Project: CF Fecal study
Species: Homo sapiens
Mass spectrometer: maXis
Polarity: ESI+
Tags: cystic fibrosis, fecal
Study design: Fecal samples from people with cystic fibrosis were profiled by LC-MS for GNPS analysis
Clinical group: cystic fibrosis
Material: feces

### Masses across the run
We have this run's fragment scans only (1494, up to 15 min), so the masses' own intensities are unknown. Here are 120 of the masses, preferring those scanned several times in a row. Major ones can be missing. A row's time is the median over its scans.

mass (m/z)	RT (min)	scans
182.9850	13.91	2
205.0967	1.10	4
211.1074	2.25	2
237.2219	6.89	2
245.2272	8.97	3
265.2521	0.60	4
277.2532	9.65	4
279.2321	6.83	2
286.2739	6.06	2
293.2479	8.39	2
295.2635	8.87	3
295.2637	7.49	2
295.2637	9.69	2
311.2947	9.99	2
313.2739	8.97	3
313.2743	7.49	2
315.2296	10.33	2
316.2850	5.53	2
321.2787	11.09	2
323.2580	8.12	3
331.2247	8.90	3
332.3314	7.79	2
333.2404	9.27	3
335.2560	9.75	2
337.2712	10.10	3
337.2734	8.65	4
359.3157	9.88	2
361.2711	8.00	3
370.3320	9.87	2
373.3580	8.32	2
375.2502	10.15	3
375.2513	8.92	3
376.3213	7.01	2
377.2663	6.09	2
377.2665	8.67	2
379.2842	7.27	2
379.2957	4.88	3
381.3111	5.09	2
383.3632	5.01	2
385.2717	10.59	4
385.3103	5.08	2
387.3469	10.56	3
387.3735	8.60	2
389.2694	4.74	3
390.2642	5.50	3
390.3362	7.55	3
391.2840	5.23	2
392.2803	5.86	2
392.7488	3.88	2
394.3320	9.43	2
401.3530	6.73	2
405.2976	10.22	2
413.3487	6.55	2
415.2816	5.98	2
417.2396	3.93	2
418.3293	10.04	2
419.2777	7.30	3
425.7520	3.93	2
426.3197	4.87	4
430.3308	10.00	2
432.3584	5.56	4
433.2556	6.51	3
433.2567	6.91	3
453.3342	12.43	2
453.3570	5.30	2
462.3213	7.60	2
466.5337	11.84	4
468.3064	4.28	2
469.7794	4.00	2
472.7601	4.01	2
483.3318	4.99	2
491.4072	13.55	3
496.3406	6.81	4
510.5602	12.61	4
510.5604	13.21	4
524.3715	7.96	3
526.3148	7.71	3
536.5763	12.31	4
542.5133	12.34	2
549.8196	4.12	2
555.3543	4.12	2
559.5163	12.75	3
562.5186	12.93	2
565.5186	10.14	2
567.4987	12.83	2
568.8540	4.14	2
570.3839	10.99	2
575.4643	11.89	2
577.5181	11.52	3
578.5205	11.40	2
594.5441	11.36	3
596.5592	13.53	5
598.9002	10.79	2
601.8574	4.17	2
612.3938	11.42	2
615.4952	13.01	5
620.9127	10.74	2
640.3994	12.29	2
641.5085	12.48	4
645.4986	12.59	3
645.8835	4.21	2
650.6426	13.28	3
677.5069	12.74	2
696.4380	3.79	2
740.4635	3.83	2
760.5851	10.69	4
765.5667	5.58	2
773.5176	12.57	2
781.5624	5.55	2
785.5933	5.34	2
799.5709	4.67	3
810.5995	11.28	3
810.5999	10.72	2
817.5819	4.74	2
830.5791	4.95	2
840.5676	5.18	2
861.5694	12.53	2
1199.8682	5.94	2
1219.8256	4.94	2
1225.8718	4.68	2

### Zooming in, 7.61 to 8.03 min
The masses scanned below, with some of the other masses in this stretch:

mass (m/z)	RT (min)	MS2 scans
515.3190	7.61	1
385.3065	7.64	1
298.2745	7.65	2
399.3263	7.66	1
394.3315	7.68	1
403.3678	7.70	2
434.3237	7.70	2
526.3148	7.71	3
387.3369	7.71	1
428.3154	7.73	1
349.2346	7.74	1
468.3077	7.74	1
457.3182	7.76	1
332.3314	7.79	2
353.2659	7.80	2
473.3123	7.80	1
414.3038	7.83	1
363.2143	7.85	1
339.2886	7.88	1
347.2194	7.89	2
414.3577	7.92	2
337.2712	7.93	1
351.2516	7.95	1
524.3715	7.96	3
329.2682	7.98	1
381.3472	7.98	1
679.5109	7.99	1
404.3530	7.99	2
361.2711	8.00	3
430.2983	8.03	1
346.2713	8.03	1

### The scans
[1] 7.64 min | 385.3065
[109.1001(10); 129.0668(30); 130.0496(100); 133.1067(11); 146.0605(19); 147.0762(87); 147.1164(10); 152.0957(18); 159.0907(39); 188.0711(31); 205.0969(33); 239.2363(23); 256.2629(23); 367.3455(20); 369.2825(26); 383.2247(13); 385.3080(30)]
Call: [M+H]+ of C21H40N2O4; a weak lead is Gln-C16:0, CCCCCCCCCCCCCCCC(=O)NC(CCC(N)=O)C(=O)O or something close to it. Estimated probability 0.66.
Peak assignments:
- 109.1001 C8H13+
- 129.0668 C5H9N2O2+
- 130.0496 C5H8NO3+
- 146.0605 C9H8NO+
- 147.0762 C5H11N2O3+
- 147.1164 C11H15+
- 159.0907 C10H11N2+
- 239.2363 C16H31O+
- 256.2629 C16H34NO+
- 385.3080 C21H41N2O4+ precursor

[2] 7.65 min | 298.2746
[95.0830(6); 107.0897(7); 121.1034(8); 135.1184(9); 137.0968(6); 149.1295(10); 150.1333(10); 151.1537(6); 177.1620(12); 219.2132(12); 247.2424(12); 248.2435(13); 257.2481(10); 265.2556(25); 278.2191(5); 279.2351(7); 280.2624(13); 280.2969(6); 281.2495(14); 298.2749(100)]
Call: The ion is C18H36NO2+.

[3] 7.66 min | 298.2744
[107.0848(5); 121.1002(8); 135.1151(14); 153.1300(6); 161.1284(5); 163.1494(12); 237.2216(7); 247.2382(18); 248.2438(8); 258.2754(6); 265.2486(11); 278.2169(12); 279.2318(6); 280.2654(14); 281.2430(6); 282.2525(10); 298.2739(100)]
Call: The ion is C18H36NO2+. A better scan would help confirm this.

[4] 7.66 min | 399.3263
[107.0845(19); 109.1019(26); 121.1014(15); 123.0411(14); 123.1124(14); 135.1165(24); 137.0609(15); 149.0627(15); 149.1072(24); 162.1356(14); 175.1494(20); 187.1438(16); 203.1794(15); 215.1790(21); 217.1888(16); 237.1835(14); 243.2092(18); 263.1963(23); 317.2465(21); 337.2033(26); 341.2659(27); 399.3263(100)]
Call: The ion is C27H43O2+.

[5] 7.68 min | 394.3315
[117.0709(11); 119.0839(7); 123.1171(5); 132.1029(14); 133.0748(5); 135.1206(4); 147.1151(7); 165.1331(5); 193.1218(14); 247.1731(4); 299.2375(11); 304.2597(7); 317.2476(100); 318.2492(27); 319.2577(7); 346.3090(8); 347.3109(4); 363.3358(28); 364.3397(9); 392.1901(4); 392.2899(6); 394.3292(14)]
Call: Ion formula probably C24H44NO3+. Estimated probability 0.84.
Peak assignments:
- 117.0709 C9H9+
- 123.1171 C9H15+
- 193.1218 C12H17O2+
- 299.2375 C21H31O+
- 317.2476 C21H33O2+
- 346.3090 C23H40NO+
- 394.3292 C24H44NO3+ precursor

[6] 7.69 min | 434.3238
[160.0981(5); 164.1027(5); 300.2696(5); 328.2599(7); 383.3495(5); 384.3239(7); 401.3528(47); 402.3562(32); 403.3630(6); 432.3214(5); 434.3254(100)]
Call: The ion is C24H45NNaO4+. This ion alone may not settle the call.

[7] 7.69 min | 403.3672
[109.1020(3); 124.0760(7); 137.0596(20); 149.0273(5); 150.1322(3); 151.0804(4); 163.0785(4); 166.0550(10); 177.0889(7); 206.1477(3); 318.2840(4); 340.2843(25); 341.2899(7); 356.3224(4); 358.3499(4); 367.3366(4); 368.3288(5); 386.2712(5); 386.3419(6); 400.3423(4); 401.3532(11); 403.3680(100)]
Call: Ion formula probably C26H47N2O+. A better scan would help confirm this.

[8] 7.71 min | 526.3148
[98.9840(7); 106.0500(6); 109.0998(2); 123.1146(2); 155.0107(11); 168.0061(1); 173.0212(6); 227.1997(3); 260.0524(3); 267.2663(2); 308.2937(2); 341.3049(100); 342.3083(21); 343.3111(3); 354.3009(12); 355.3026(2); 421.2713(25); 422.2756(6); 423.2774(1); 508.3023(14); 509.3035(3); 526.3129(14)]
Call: Likely the lipid LPS 18:0 (C24H48NO9P, [M+H]+). Estimated probability 0.75.
Peak assignments:
- 98.9840 H4O4P+
- 106.0500 C3H8NO3+
- 155.0107 C3H8O5P+
- 173.0212 C3H10O6P+
- 341.3049 C21H41O3+
- 354.3009 C21H40NO3+
- 421.2713 C21H42O6P+
- 508.3023 C24H47NO8P+
- 526.3129 C24H49NO9P+ precursor

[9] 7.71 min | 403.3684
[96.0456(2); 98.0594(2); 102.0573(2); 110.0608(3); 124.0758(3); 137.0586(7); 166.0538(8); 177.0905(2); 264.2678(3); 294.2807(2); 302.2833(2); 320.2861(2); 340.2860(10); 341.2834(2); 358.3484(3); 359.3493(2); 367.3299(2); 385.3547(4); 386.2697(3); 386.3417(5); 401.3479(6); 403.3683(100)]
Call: Ion formula probably C26H47N2O+.

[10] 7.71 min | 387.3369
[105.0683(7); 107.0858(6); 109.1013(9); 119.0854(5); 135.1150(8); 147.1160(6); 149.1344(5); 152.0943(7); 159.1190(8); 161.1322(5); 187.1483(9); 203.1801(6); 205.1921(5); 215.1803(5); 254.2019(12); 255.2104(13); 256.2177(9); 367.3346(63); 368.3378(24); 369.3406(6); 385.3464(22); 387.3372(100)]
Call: By mass alone: 161.1322 C12H17+, 147.1160 C11H15+, 119.0854 C9H11+, 109.1013 C8H13+, 107.0858 C8H11+.

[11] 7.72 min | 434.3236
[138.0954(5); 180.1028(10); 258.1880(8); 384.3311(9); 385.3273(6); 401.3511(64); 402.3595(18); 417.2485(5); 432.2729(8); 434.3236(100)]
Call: The ion is C24H45NNaO4+. This ion alone may not settle the call.

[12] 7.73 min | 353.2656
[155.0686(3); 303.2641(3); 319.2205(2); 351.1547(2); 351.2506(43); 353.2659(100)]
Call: Ion formula probably C19H38NaO4+. A better scan would help confirm this.

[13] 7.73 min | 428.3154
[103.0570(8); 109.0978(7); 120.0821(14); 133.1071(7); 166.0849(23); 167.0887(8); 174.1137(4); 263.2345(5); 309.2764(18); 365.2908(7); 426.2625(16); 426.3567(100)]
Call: The ion is C27H42NO3+. A better scan would help confirm this.

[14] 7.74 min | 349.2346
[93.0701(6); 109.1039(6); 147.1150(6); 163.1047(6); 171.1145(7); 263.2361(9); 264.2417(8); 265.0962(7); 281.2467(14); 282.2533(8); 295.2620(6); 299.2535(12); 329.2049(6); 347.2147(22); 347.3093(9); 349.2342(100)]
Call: Ion formula probably C19H34NaO4+. This ion alone may not settle the call.

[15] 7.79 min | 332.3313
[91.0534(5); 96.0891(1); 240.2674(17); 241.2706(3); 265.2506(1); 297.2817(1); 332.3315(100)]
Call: [M]+ of C23H42N: Benzyl-dimethyl-tetradecylammonium, CCCCCCCCCCCCCC[N+](C)(C)Cc1ccccc1, or an isomer much like it. Estimated probability 0.96.
Peak assignments:
- 91.0534 C7H7+
- 240.2674 C16H34N+
- 332.3315 C23H42N+ precursor

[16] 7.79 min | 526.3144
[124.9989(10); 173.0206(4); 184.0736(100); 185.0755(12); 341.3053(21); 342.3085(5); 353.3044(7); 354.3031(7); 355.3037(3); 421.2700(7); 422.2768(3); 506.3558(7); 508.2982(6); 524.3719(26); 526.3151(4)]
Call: Likely the lipid LPS 18:0 (C24H48NO9P, [M+H]+). Estimated probability 0.76.
Peak assignments:
- 124.9989 C2H6O4P+
- 173.0206 C3H10O6P+
- 184.0736 C5H15NO4P+
- 341.3053 C21H41O3+
- 353.3044 C22H41O3+
- 421.2700 C21H42O6P+
- 526.3151 C24H49NO9P+ precursor

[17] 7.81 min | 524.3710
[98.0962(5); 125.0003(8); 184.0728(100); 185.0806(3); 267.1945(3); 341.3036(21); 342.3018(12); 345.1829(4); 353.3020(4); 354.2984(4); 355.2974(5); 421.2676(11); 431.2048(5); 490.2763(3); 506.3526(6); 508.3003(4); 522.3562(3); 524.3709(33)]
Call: The ion is C26H55NO7P+. Estimated probability 1.00.
Peak assignments:
- 98.0962 C6H12N+
- 125.0003 C2H6O4P+
- 184.0728 C5H15NO4P+
- 341.3036 C21H41O3+
- 342.3018 C20H40NO3+
- 355.2974 C25H39O+
- 524.3709 C26H55NO7P+ precursor

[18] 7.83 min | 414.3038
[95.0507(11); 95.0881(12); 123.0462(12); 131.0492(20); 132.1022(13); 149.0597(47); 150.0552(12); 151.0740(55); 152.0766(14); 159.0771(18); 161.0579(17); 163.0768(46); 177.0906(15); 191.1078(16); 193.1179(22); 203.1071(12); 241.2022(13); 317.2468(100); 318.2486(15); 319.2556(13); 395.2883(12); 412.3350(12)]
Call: Ion formula probably C23H44NO3S+. This ion alone may not settle the call.

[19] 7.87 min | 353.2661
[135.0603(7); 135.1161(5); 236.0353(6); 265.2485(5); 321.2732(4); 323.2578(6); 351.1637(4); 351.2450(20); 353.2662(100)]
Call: Ion formula probably C19H38NaO4+. A better scan would help confirm this.

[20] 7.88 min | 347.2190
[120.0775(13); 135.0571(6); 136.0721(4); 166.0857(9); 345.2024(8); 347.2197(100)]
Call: Ion formula probably C19H32NaO4+. This ion alone may not settle the call.

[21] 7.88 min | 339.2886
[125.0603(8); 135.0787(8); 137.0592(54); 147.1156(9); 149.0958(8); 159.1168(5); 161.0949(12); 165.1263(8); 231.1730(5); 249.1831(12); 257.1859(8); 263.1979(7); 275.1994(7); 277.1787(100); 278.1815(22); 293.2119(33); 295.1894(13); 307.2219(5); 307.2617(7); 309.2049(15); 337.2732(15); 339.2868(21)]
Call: Ion formula probably C21H39O3+. This ion alone may not settle the call. Some main peaks are unassigned, so the spectrum may be mixed.

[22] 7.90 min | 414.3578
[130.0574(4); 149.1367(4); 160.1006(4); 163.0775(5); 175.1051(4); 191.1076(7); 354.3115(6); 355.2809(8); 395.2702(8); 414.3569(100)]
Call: Ion formula probably C24H48NO4+.

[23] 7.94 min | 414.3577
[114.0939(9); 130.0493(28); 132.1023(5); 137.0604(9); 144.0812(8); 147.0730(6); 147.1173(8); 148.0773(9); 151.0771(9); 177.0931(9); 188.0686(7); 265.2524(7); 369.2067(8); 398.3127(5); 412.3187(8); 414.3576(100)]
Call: Ion formula probably C24H48NO4+.

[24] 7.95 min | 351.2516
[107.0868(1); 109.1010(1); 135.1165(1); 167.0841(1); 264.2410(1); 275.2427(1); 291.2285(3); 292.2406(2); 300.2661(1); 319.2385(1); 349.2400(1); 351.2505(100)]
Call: Ion formula probably C19H36NaO4+. A better scan would help confirm this. Estimated probability 0.78.
Peak assignments:
- 109.1010 C8H13+
- 135.1165 C10H15+
- 291.2285 C17H32NaO2+
- 292.2406 C19H32O2+•
- 351.2505 C19H36NaO4+ precursor
Ranked candidates for C19H36O4 [M+Na]+:
- 3,9-dihexyl-2,4,8,10-tetraoxaspiro[5.5]undecane, CCCCCCC1OCC2(CO1)COC(CCCCCC)OC2 0.26
- none of these 0.74

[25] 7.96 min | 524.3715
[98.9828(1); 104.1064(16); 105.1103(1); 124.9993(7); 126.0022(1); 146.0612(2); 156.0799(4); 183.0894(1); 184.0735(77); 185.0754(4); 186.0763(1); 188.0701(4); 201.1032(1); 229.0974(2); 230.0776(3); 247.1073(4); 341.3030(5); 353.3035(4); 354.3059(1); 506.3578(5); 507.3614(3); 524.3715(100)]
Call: Lipid: LPC 18:0 (C26H54NO7P, [M+H]+).
Peak assignments:
- 104.1064 C5H14NO+
- 124.9993 C2H6O4P+
- 156.0799 C11H10N+
- 184.0735 C5H15NO4P+
- 188.0701 C11H10NO2+
- 247.1073 C11H20O4P+
- 341.3030 C21H41O3+
- 353.3035 C22H41O3+
- 506.3578 C26H53NO6P+
- 524.3715 C26H55NO7P+ precursor

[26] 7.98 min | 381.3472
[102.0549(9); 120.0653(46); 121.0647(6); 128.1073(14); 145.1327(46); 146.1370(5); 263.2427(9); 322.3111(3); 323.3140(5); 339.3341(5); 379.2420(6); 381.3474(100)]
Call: By mass alone: 128.1073 C7H14NO+, 120.0653 C4H10NO3+, 102.0549 C4H8NO2+.

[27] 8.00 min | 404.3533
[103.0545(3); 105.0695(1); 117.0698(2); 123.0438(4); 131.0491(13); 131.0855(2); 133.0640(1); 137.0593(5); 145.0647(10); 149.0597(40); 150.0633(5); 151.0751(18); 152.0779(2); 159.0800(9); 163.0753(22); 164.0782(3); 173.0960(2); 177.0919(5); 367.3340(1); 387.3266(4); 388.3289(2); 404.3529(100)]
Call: The ion is C26H46NO2+. Estimated probability 1.00. Class: Carboxylic acids and derivatives.
Peak assignments:
- 103.0545 C8H7+
- 117.0698 C9H9+
- 123.0438 C7H7O2+
- 131.0491 C9H7O+
- 131.0855 C10H11+
- 137.0593 C8H9O2+
- 145.0647 C10H9O+
- 149.0597 C9H9O2+
- 151.0751 C9H11O2+
- 159.0800 C11H11O+
- 163.0753 C10H11O2+
- 173.0960 C12H13O+
- 177.0919 C11H13O2+
- 387.3266 C26H43O2+
- 404.3529 C26H46NO2+ precursor

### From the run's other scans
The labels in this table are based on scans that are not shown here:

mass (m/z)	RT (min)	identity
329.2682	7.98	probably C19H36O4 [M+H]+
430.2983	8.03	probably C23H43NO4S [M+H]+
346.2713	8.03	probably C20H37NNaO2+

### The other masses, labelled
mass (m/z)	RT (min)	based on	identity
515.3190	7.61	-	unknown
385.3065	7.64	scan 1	tentatively Gln-C16:0 or an isomer, C21H40N2O4 [M+H]+
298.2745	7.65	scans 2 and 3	probably C18H36NO2+
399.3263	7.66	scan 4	probably C27H43O2+
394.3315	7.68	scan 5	tentatively C24H44NO3+
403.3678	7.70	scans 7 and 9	tentatively C26H47N2O+
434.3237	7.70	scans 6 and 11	probably C24H45NNaO4+
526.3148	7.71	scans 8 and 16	likely LPS 18:0, C24H48NO9P [M+H]+
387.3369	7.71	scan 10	unknown
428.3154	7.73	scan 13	probably C27H42NO3+
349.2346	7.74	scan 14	tentatively C19H34NaO4+
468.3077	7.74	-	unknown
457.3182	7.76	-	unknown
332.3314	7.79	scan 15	Benzyl-dimethyl-tetradecylammonium or an isomer, C23H42N [M]+, usually a lab contaminant
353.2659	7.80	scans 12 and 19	tentatively C19H38NaO4+
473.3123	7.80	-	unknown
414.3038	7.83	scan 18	tentatively C23H44NO3S+
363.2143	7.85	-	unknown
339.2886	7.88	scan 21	tentatively C21H39O3+ (the spectrum may be mixed)
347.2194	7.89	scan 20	tentatively C19H32NaO4+
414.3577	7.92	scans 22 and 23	tentatively C24H48NO4+
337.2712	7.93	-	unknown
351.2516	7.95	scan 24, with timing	probably [M+Na]+ of the molecule that gives 329.2682 (C19H36O4)
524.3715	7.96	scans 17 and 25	LPC 18:0, C26H54NO7P [M+H]+
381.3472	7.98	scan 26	unknown
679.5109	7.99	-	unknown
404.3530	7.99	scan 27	C26H46NO2+
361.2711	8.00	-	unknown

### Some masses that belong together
- At 7.98 min, 2 masses probably come from one molecule, C19H36O4: 329.2682 [M+H]+ and 351.2516 [M+Na]+.